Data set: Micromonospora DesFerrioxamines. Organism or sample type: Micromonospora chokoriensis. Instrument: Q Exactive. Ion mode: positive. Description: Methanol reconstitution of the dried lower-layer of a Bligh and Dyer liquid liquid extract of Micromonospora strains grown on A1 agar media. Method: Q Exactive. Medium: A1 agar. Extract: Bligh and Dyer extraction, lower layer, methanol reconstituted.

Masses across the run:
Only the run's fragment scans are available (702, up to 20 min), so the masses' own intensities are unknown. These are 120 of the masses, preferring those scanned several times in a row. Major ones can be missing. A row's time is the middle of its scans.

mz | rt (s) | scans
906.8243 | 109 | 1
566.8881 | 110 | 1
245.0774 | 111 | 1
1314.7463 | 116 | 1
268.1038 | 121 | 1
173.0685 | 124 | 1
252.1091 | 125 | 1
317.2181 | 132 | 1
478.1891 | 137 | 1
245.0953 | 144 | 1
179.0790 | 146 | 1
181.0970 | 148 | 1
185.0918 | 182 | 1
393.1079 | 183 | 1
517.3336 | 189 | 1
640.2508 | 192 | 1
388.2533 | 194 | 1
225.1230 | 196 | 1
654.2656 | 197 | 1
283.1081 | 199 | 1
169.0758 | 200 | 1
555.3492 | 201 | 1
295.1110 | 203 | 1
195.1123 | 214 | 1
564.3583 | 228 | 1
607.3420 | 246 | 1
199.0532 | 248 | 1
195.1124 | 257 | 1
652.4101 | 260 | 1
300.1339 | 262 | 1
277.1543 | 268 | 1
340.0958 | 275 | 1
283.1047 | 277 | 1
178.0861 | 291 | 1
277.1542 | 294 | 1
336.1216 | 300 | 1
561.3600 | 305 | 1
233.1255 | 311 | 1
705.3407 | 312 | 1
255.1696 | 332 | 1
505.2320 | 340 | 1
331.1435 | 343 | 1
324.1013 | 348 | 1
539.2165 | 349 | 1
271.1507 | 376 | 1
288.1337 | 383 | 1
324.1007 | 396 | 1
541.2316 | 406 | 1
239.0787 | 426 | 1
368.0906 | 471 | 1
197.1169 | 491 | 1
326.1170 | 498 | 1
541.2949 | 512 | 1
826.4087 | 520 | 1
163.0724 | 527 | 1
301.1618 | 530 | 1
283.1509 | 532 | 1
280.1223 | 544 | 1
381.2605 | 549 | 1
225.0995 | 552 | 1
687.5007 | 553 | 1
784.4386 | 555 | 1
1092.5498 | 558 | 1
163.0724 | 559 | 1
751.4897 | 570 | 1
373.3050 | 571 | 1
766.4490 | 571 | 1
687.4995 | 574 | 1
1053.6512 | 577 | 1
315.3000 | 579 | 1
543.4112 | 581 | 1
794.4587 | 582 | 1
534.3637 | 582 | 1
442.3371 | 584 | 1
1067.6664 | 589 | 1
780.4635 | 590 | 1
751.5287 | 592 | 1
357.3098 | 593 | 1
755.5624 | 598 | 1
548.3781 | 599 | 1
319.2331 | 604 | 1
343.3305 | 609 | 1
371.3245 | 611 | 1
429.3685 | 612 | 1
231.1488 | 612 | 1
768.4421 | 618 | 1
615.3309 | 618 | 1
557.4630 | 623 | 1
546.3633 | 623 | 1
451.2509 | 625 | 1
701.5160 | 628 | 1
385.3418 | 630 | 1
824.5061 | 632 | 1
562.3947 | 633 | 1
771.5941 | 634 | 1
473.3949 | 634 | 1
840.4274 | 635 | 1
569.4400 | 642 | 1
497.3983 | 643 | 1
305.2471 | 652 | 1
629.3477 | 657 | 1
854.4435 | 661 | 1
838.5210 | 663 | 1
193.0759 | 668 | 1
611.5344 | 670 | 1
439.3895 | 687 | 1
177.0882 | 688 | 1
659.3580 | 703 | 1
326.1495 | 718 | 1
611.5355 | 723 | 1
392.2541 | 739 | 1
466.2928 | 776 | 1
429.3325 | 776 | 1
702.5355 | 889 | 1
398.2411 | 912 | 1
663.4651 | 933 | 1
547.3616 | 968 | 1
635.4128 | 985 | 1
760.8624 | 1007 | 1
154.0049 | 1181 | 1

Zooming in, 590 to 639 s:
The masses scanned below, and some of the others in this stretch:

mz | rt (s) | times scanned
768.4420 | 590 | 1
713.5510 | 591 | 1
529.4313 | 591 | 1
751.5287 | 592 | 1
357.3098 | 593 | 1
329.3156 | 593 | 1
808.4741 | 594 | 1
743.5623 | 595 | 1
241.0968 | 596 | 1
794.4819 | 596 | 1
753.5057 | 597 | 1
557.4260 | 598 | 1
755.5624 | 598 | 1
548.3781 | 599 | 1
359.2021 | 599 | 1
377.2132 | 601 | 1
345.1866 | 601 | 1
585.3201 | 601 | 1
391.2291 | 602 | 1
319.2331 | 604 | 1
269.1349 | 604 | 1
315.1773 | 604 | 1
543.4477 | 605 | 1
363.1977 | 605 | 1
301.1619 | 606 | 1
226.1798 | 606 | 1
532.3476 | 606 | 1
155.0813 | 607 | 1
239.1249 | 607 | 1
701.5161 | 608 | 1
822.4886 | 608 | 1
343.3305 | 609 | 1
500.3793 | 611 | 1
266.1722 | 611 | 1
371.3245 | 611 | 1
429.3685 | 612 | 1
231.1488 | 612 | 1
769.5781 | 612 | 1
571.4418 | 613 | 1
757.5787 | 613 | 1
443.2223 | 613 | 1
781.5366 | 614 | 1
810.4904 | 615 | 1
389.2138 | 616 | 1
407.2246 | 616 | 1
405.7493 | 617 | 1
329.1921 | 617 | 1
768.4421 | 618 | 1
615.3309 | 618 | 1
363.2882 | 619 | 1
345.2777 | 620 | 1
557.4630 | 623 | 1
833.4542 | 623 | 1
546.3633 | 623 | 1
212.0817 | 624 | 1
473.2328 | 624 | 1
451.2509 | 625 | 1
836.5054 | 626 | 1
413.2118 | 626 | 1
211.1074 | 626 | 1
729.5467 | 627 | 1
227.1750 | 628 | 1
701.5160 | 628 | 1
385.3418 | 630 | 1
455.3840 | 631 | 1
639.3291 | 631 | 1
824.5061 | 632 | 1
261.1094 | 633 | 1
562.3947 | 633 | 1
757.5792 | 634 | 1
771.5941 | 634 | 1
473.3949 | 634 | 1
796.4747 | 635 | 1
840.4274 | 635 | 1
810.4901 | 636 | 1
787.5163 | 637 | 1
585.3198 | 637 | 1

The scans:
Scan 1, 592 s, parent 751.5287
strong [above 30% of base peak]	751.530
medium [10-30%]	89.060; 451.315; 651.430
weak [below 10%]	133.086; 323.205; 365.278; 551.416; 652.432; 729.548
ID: Tentative composition C37H72N6NaO8+. Another ion of the same compound would help confirm this. Estimated probability 0.52.
Peak assignments: 751.530 = C37H72N6NaO8+ (precursor); 651.430 = C32H60N4NaO8+; 451.315 = C23H44N2NaO5+; 365.278 = C19H38N2NaO3+

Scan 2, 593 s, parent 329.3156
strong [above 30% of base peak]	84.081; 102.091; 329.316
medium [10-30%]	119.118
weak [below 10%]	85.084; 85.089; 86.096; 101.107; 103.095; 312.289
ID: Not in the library, but it fragments like Lys-C14:0 (CCCCCCCCCCCCCC(=O)NC(CCCCN)C(=O)O) offset by -27.9949 = -CO. Likely C19H40N2O2, observed as [M+H]+. The link is tentative.
Peak assignments: 329.316 = C19H41N2O2+ (precursor); 119.118 = C5H15N2O+; 102.091 = C5H12NO+; 101.107 = C5H13N2+; 84.081 = C5H10N+

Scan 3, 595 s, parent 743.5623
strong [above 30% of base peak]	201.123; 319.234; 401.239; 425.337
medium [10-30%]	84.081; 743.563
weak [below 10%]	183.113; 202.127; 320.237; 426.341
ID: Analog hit: a known compound | CCCCCCCCCCCCCC(=O)N(O)CCCCCNC(=O)CCC(=O)N(O)CCCCCNC(=O)CCC(=O)N(O)CCCCCN | [M+H]+ | delta +14.0157 | +CH2. That gives C38H74N6O8 ([M+H]+). Suggests one more CH2 (methylated form or homolog). The scaffold is a hypothesis.
Peak assignments: 743.563 = C38H75N6O8+ (precursor); 425.337 = C24H45N2O4+; 401.239 = C18H33N4O6+; 201.123 = C9H17N2O3+; 183.113 = C9H15N2O2+

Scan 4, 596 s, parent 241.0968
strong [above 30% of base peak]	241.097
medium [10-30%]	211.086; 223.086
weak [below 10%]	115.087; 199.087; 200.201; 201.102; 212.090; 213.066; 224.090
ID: C14H13N2O2+; most likely C14H12N2O2 as [M+H]+. No structure assigned. Estimated probability 0.96.
Ranked candidates for C14H12N2O2 [M+H]+: 0.21 3-hydroxy-1-(9H-pyrido[3,4-b]indol-1-yl)propan-1-one, O=C(CCO)c1nccc2c1[nH]c1ccccc12 (in silico); 0.79 something else
Peak assignments: 241.097 = C14H13N2O2+ (precursor); 223.086 = C14H11N2O+; 213.066 = C12H9N2O2+; 211.086 = C13H11N2O+; 199.087 = C12H11N2O+

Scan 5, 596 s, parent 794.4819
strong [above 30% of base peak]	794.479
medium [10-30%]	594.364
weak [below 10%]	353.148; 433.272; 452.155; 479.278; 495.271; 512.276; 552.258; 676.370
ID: No confident formula. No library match.

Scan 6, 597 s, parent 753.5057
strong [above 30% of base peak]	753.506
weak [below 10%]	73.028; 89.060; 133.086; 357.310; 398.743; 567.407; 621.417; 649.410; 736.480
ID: Losses from the precursor: NH3 to 736.480. Fragments with one fitting formula: 133.086 C6H13O3+, 89.060 C4H9O2+, 73.028 C3H5O2+. Possible markers: 133.086 (polyethylene glycol unit), 89.060 (polyethylene glycol unit). No confident formula. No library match.

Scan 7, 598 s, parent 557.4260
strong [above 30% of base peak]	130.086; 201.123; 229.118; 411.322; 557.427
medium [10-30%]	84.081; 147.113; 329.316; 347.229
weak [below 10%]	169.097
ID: Tentative composition C29H57N4O6+. Estimated probability 0.87.
Peak assignments: 557.427 = C29H57N4O6+ (precursor); 411.322 = C23H43N2O4+; 347.229 = C15H31N4O5+; 329.316 = C19H41N2O2+; 229.118 = C10H17N2O4+; 201.123 = C9H17N2O3+; 169.097 = C8H13N2O2+; 147.113 = C6H15N2O2+; 130.086 = C6H12NO2+; 84.081 = C5H10N+

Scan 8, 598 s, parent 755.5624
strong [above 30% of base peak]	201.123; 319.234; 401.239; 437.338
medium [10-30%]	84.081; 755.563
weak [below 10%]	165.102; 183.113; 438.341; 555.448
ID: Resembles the [M+H]+ spectrum of a known compound (CCCCCCCCCCCCCC(=O)N(O)CCCCCNC(=O)CCC(=O)N(O)CCCCCNC(=O)CCC(=O)N(O)CCCCCN, m/z 729.5484); the precursor differs by +C2H2. That gives C39H74N6O8 ([M+H]+). Suggests C2H2 more (two carbons and a double bond). The scaffold is a hypothesis.
Peak assignments: 755.563 = C39H75N6O8+ (precursor); 555.448 = C30H59N4O5+; 437.338 = C25H45N2O4+; 401.239 = C18H33N4O6+; 201.123 = C9H17N2O3+; 183.113 = C9H15N2O2+; 165.102 = C9H13N2O+

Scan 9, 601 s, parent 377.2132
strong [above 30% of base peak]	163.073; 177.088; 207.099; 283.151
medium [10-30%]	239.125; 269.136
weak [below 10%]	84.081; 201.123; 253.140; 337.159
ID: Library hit: COCN(CO)c1nc(N(COC)COC)nc(N(COC)COC)n1; C14H28N6O6; [M+H]+.
Peak assignments: 283.151 = C11H19N6O3+; 253.140 = C9H21N2O6+; 207.099 = C8H11N6O+; 177.088 = C7H9N6+; 163.073 = C6H7N6+

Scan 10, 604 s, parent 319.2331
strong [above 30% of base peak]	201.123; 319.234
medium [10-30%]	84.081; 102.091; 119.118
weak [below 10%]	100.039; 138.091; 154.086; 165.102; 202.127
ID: C14H31N4O4+; most likely C14H30N4O4 as [M+H]+. No structure assigned. Estimated probability 0.91.
Ranked candidates for C14H30N4O4 [M+H]+: 0.17 NCCCCCN(O)C(=O)CCC(=O)NCCCCCNO (in silico); 0.04 NCCCCCN(O)C(=O)CCC(=O)N(O)CCCCCN (in silico); 0.79 something else
Peak assignments: 319.234 = C14H31N4O4+ (precursor); 201.123 = C9H17N2O3+; 165.102 = C9H13N2O+; 154.086 = C8H12NO2+; 119.118 = C5H15N2O+; 102.091 = C5H12NO+; 100.039 = C4H6NO2+; 84.081 = C5H10N+

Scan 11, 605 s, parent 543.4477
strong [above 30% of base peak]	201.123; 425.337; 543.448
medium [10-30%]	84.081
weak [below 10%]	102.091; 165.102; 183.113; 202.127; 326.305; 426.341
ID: C29H59N4O5+; most likely C29H58N4O5 as [M+H]+. No structure assigned. Estimated probability 0.98. Class: Fatty Acyls.
Ranked candidates for C29H58N4O5 [M+H]+: 0.16 CC(C)CCCCCCCCCCCC(=O)N(O)CCCCCNC(=O)CCC(=O)N(O)CCCCCN (in silico); 0.03 CCCCCCCCCCCCCCC(=O)N(O)CCCCCNC(=O)CCC(=O)N(O)CCCCCN (in silico); 0.81 something else
Peak assignments: 543.448 = C29H59N4O5+ (precursor); 425.337 = C24H45N2O4+; 326.305 = C20H40NO2+; 201.123 = C9H17N2O3+; 183.113 = C9H15N2O2+; 165.102 = C9H13N2O+; 102.091 = C5H12NO+; 84.081 = C5H10N+

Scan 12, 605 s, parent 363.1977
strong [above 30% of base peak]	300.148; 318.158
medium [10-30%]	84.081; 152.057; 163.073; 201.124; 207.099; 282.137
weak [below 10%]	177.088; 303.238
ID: Comes out with scan 10, and the two masses fit one molecule, C14H30N4O4, as [M+H]+ there and [M+2Na-H]+ here. From this scan alone: Fragments with one fitting formula: 84.081 C5H10N+. Possible markers: 84.081 (lysine or pipecolate immonium). No confident formula. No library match.

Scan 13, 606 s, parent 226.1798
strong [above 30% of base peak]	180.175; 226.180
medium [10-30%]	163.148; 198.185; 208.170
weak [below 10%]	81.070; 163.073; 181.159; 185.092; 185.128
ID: The ion is C13H24NO2+. Estimated probability 0.99.
Peak assignments: 226.180 = C13H24NO2+ (precursor); 208.170 = C13H22NO+; 198.185 = C12H24NO+; 181.159 = C12H21O+; 180.175 = C12H22N+; 163.148 = C12H19+; 81.070 = C6H9+

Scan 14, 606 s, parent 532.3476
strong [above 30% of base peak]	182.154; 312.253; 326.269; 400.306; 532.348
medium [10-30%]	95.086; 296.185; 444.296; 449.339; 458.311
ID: Losses from the precursor: C5H8O4 to 400.306. Ranked ion formulas (unconfirmed): C27H50NO9+ 0.89. If right, neutral C27H49NO9, [M+H]+. Under C27H50NO9+: assigned ions: 458.311 C24H44NO7+, 444.296 C23H42NO7+, 400.306 C22H42NO5+, 326.269 C19H36NO3+, 312.253 C18H34NO3+, 296.185 C16H26NO4+, 182.154 C11H20NO+, 95.086 C7H11+. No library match.

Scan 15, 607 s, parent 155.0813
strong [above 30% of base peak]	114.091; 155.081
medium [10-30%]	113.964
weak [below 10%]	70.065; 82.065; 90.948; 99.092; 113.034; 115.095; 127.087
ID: The ion is C7H11N2O2+.

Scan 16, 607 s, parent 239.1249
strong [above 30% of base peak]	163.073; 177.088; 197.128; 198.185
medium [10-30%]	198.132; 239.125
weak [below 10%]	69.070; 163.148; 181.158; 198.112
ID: Tentative composition C11H20NaO4+. This spectrum alone may not be enough to confirm it. Estimated probability 0.57.
Peak assignments: 239.125 = C11H20NaO4+ (precursor); 177.088 = C9H14NaO2+; 163.073 = C8H12NaO2+; 69.070 = C5H9+

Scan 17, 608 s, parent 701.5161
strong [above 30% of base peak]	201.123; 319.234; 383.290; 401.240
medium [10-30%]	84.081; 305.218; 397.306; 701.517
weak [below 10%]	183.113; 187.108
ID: Level 3: related to the [M+H]+ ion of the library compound, CCCCCCCCCCCCCC(=O)N(O)CCCCCNC(=O)CCC(=O)N(O)CCCCCNC(=O)CCC(=O)N(O)CCCCCN, with -C2H4 (-28.0313 Da). So [M+H]+ of C35H68N6O8. Most simply C2H4 fewer (chain two carbons shorter), position undetermined. The link is tentative.
Peak assignments: 701.517 = C35H69N6O8+ (precursor); 401.240 = C18H33N4O6+; 383.290 = C21H39N2O4+; 201.123 = C9H17N2O3+; 183.113 = C9H15N2O2+

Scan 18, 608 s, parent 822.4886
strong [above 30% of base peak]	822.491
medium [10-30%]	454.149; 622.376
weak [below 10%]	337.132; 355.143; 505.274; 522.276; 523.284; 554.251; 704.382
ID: No confident formula. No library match.

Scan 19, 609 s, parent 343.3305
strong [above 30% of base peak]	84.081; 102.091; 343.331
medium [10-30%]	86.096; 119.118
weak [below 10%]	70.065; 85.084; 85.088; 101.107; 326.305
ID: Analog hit: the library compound | CCCCCCCCCCCCCCC(=O)NC(CCCCN)C(=O)O | [M+H]+ | delta -27.9949 | -CO. That gives C20H42N2O2 ([M+H]+).
Peak assignments: 343.331 = C20H43N2O2+ (precursor); 119.118 = C5H15N2O+; 102.091 = C5H12NO+; 101.107 = C5H13N2+; 84.081 = C5H10N+

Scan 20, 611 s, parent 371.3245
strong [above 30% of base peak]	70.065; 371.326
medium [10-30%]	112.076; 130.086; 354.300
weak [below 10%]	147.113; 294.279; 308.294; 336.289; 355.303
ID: The ion is C21H43N2O3+. Estimated probability 0.95.
Peak assignments: 371.326 = C21H43N2O3+ (precursor); 354.300 = C21H40NO3+; 308.294 = C20H38NO+; 294.279 = C19H36NO+; 147.113 = C6H15N2O2+; 130.086 = C6H12NO2+; 112.076 = C6H10NO+; 70.065 = C4H8N+

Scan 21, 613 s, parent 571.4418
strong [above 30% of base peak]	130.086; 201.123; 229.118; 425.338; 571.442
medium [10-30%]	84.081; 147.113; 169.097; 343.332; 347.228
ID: C30H59N4O6+; most likely C30H58N4O6 as [M+H]+. No structure assigned. Estimated probability 0.98.
Peak assignments: 571.442 = C30H59N4O6+ (precursor); 425.338 = C24H45N2O4+; 347.228 = C15H31N4O5+; 343.332 = C20H43N2O2+; 229.118 = C10H17N2O4+; 201.123 = C9H17N2O3+; 169.097 = C8H13N2O2+; 147.113 = C6H15N2O2+; 130.086 = C6H12NO2+; 84.081 = C5H10N+

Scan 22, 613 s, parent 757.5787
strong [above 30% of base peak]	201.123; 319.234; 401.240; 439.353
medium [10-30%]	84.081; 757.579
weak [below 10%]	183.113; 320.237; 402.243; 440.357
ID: Level 3: related to the [M+H]+ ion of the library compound, CCCCCCCCCCCCCC(=O)N(O)CCCCCNC(=O)CCC(=O)N(O)CCCCCNC(=O)CCC(=O)N(O)CCCCCN, with +C2H4 (+28.0313 Da). Likely C39H76N6O8, observed as [M+H]+. Most simply C2H4 more (chain two carbons longer, or two methyls), position undetermined. Treat the relationship as a lead only.
Peak assignments: 757.579 = C39H77N6O8+ (precursor); 439.353 = C25H47N2O4+; 401.240 = C18H33N4O6+; 201.123 = C9H17N2O3+; 183.113 = C9H15N2O2+

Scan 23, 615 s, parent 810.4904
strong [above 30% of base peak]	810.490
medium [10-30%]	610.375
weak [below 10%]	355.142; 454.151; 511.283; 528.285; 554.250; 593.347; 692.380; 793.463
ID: Losses from the precursor: NH3 to 793.463. No confident formula. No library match.

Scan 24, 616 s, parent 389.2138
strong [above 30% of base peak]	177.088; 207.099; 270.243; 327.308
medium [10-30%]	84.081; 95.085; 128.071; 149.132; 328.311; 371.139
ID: The ion is C15H29N6O6+. This scan alone may not settle the call.

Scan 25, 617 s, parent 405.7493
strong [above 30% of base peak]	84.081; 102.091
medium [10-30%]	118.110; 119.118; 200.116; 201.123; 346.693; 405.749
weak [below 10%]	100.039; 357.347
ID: Fragments with one fitting formula: 119.118 C5H15N2O+, 102.091 C5H12NO+, 100.039 C4H6NO2+, 84.081 C5H10N+. Possible markers: 84.081 (lysine or pipecolate immonium). No confident formula. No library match.

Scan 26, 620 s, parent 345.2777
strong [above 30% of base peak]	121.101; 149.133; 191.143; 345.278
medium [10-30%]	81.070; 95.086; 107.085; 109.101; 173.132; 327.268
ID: Losses from the precursor: H2O to 327.268. Fragments with one fitting formula: 173.132 C13H17+, 149.133 C11H17+, 121.101 C9H13+, 109.101 C8H13+, 107.085 C8H11+, 95.086 C7H11+, 81.070 C6H9+. No confident formula. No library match.

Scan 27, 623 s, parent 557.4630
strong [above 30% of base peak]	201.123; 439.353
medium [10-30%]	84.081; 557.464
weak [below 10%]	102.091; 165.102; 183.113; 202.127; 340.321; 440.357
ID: Fragments with one fitting formula: 102.091 C5H12NO+, 84.081 C5H10N+. Possible markers: 84.081 (lysine or pipecolate immonium). Ranked ion formulas (unconfirmed): C30H61N4O5+ 0.29. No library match.

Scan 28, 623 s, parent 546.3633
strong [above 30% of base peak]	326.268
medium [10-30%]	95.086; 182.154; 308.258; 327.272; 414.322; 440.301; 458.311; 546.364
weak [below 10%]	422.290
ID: Level 4: C28H51NO9 | [M+H]+.
Peak assignments: 546.364 = C28H52NO9+ (precursor); 458.311 = C24H44NO7+; 440.301 = C24H42NO6+; 414.322 = C23H44NO5+; 326.268 = C19H36NO3+; 308.258 = C19H34NO2+; 182.154 = C11H20NO+; 95.086 = C7H11+

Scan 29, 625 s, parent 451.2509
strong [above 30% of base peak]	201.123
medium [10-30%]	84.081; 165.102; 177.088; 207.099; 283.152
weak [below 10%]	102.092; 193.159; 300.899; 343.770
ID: Fragments with one fitting formula: 165.102 C9H13N2O+, 102.092 C5H12NO+, 84.081 C5H10N+. Possible markers: 84.081 (lysine or pipecolate immonium). No confident formula. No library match.

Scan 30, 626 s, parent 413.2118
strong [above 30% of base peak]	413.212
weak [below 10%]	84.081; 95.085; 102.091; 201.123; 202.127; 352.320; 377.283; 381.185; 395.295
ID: Losses from the precursor: CH4O to 381.185. Fragments with one fitting formula: 102.091 C5H12NO+, 95.085 C7H11+, 84.081 C5H10N+. Possible markers: 84.081 (lysine or pipecolate immonium). No confident formula. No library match.

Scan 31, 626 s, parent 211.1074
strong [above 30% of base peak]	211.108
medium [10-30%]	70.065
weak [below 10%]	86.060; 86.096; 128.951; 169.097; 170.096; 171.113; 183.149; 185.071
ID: Tentative composition C10H15N2O3+. Estimated probability 0.74. Class: Carboxylic acids and derivatives.
Peak assignments: 211.108 = C10H15N2O3+ (precursor); 169.097 = C8H13N2O2+; 86.096 = C5H12N+; 86.060 = C4H8NO+; 70.065 = C4H8N+

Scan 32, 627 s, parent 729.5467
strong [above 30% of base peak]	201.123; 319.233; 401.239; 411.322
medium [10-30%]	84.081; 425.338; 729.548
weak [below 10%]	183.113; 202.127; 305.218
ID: Level 2: C37H72N6O8 | [M+H]+ | CCCCCCCCCCCCCC(=O)N(O)CCCCCNC(=O)CCC(=O)N(O)CCCCCNC(=O)CCC(=O)N(O)CCCCCN Chain isomers are possible.
Peak assignments: 729.548 = C37H73N6O8+ (precursor); 411.322 = C23H43N2O4+; 401.239 = C18H33N4O6+; 201.123 = C9H17N2O3+; 183.113 = C9H15N2O2+

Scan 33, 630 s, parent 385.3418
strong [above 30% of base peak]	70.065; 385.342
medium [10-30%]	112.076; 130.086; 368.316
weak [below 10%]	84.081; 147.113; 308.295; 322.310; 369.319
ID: The ion is C22H45N2O3+. Estimated probability 0.99.
Peak assignments: 385.342 = C22H45N2O3+ (precursor); 368.316 = C22H42NO3+; 322.310 = C21H40NO+; 308.295 = C20H38NO+; 147.113 = C6H15N2O2+; 130.086 = C6H12NO2+; 112.076 = C6H10NO+; 84.081 = C5H10N+; 70.065 = C4H8N+

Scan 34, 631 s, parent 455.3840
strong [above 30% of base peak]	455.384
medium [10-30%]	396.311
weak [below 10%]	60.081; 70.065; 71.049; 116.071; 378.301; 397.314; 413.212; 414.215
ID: Losses from the precursor: C3H9N to 396.311. Ranked ion formulas (unconfirmed): C26H51N2O4+ 0.56. If right, neutral C26H50N2O4, [M+H]+. Under C26H51N2O4+: assigned ions: 396.311 C23H42NO4+, 378.301 C23H40NO3+, 116.071 C5H10NO2+, 71.049 C4H7O+, 70.065 C4H8N+, 60.081 C3H10N+. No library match.

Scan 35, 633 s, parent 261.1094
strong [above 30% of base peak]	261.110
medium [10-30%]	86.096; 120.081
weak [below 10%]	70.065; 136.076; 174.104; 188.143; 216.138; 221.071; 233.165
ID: Fragments with one fitting formula: 136.076 C8H10NO+, 120.081 C8H10N+, 86.096 C5H12N+, 70.065 C4H8N+. Possible markers: 136.076 (tyrosine immonium), 120.081 (phenylalanine immonium), 86.096 (leucine or isoleucine immonium). No confident formula. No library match.

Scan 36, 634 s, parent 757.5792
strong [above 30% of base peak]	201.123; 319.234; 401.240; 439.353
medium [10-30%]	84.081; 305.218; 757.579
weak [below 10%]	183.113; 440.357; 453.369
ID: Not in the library, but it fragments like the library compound (CCCCCCCCCCCCCC(=O)N(O)CCCCCNC(=O)CCC(=O)N(O)CCCCCNC(=O)CCC(=O)N(O)CCCCCN) offset by +28.0313 = +C2H4. That gives C39H76N6O8 ([M+H]+). Likely change: C2H4 more (chain two carbons longer, or two methyls). The scaffold is a hypothesis.
Peak assignments: 757.579 = C39H77N6O8+ (precursor); 439.353 = C25H47N2O4+; 401.240 = C18H33N4O6+; 201.123 = C9H17N2O3+; 183.113 = C9H15N2O2+

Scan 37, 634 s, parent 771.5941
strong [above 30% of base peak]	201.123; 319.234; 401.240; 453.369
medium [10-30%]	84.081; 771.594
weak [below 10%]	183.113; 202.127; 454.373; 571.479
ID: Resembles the [M+H]+ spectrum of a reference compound (CCCCCCCCCCCCCC(=O)N(O)CCCCCNC(=O)CCC(=O)N(O)CCCCCNC(=O)CCC(=O)N(O)CCCCCN, m/z 729.5484); the precursor differs by +C3H6. Formula C40H78N6O8, [M+H]+. Most simply C3H6 more (longer chain), position undetermined. The scaffold is a hypothesis.
Peak assignments: 771.594 = C40H79N6O8+ (precursor); 453.369 = C26H49N2O4+; 401.240 = C18H33N4O6+; 201.123 = C9H17N2O3+; 183.113 = C9H15N2O2+

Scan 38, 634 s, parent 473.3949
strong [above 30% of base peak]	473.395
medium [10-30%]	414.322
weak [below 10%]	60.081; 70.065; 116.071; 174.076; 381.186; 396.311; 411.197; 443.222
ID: Losses from the precursor: C3H9N to 414.322. Fragments with one fitting formula: 174.076 C7H12NO4+, 116.071 C5H10NO2+, 70.065 C4H8N+, 60.081 C3H10N+. Possible markers: 70.065 (proline immonium). Ranked ion formulas (unconfirmed): C26H53N2O5+ 0.30. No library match.

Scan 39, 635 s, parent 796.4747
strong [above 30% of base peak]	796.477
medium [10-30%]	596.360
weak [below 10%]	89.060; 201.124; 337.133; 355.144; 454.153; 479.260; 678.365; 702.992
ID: Fragments with one fitting formula: 89.060 C4H9O2+. Possible markers: 89.060 (polyethylene glycol unit). No confident formula. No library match.

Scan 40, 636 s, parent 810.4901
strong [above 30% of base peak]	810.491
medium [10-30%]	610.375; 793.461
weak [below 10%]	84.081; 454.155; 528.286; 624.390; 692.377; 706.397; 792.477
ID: Fragments with one fitting formula: 84.081 C5H10N+. Possible markers: 84.081 (lysine or pipecolate immonium). No confident formula. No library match.

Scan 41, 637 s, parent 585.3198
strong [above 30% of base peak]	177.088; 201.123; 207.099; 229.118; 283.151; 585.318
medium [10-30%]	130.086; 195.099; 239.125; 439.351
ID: Fragments with one fitting formula: 130.086 C6H12NO2+. No confident formula. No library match.

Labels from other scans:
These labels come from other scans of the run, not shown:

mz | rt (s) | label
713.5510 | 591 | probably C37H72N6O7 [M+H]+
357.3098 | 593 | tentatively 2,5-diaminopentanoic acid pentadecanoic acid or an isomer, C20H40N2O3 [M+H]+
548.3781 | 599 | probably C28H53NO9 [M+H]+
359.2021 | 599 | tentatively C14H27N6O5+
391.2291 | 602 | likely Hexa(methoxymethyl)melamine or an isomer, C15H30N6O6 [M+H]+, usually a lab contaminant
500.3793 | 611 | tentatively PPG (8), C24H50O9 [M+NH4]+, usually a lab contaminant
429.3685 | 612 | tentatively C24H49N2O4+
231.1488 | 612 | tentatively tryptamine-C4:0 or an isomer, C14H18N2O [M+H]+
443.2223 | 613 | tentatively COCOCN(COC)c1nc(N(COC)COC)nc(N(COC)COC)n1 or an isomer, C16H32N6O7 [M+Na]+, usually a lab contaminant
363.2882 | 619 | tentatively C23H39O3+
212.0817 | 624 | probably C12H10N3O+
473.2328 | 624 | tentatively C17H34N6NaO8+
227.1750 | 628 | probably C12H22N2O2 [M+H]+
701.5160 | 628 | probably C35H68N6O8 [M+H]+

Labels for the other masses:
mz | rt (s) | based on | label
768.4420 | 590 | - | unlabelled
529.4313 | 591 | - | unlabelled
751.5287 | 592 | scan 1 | tentatively C37H72N6NaO8+
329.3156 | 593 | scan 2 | probably C19H40N2O2 [M+H]+
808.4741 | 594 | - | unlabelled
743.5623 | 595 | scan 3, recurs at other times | probably C38H74N6O8 [M+H]+ (perhaps background, or a peak's tail)
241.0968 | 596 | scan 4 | probably C14H12N2O2 [M+H]+
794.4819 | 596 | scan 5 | unlabelled
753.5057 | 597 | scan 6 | unlabelled
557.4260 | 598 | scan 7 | tentatively C29H57N4O6+
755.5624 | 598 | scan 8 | probably C39H74N6O8 [M+H]+
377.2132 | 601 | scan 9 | putatively COCN(CO)c1nc(N(COC)COC)nc(N(COC)COC)n1, C14H28N6O6 [M+H]+, usually a lab contaminant
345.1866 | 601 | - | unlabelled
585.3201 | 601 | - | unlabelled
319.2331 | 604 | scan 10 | probably C14H30N4O4 [M+H]+
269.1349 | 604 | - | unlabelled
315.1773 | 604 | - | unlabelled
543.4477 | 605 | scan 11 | probably C29H58N4O5 [M+H]+
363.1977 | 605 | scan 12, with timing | probably [M+2Na-H]+ of the molecule that gives 319.2331 (C14H30N4O4)
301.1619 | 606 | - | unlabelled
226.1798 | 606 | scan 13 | C13H24NO2+
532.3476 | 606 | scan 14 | unlabelled
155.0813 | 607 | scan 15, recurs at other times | probably C7H11N2O2+ (perhaps background, or a peak's tail)
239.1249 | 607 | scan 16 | tentatively C11H20NaO4+
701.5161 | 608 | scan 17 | probably C35H68N6O8 [M+H]+
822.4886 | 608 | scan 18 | unlabelled
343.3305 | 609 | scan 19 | probably C20H42N2O2 [M+H]+
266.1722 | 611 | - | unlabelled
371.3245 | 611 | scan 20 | C21H43N2O3+
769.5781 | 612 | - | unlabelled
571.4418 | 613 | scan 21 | probably C30H58N4O6 [M+H]+
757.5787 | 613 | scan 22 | probably C39H76N6O8 [M+H]+
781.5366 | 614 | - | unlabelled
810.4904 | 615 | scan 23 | unlabelled
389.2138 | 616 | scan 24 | probably C15H29N6O6+
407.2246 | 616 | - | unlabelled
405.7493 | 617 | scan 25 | unlabelled
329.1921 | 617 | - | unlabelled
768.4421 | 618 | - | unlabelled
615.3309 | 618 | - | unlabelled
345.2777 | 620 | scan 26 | unlabelled
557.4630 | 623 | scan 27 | unlabelled
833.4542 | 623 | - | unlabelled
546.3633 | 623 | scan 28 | probably C28H51NO9 [M+H]+
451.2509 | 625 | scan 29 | unlabelled
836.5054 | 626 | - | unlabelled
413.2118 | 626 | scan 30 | unlabelled
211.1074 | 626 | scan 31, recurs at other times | tentatively C10H15N2O3+ (perhaps background, or a peak's tail)
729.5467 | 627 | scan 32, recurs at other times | putatively CCCCCCCCCCCCCC(=O)N(O)CCCCCNC(=O)CCC(=O)N(O)CCCCCNC(=O)CCC(=O)N(O)CCCCCN or an isomer, C37H72N6O8 [M+H]+ (perhaps background, or a peak's tail)
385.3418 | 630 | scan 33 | C22H45N2O3+
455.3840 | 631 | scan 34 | unlabelled
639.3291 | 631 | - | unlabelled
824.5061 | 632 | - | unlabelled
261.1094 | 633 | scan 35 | unlabelled
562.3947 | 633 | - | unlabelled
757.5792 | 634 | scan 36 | probably C39H76N6O8 [M+H]+
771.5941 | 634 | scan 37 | probably C40H78N6O8 [M+H]+
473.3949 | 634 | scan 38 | unlabelled
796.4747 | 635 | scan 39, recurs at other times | unlabelled (perhaps background, or a peak's tail)
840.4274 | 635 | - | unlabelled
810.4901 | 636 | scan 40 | unlabelled
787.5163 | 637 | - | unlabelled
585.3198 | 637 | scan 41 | unlabelled

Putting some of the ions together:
- At 604 s, 2 masses probably come from one molecule, C14H30N4O4: 319.2331 [M+H]+ and 363.1977 [M+2Na-H]+.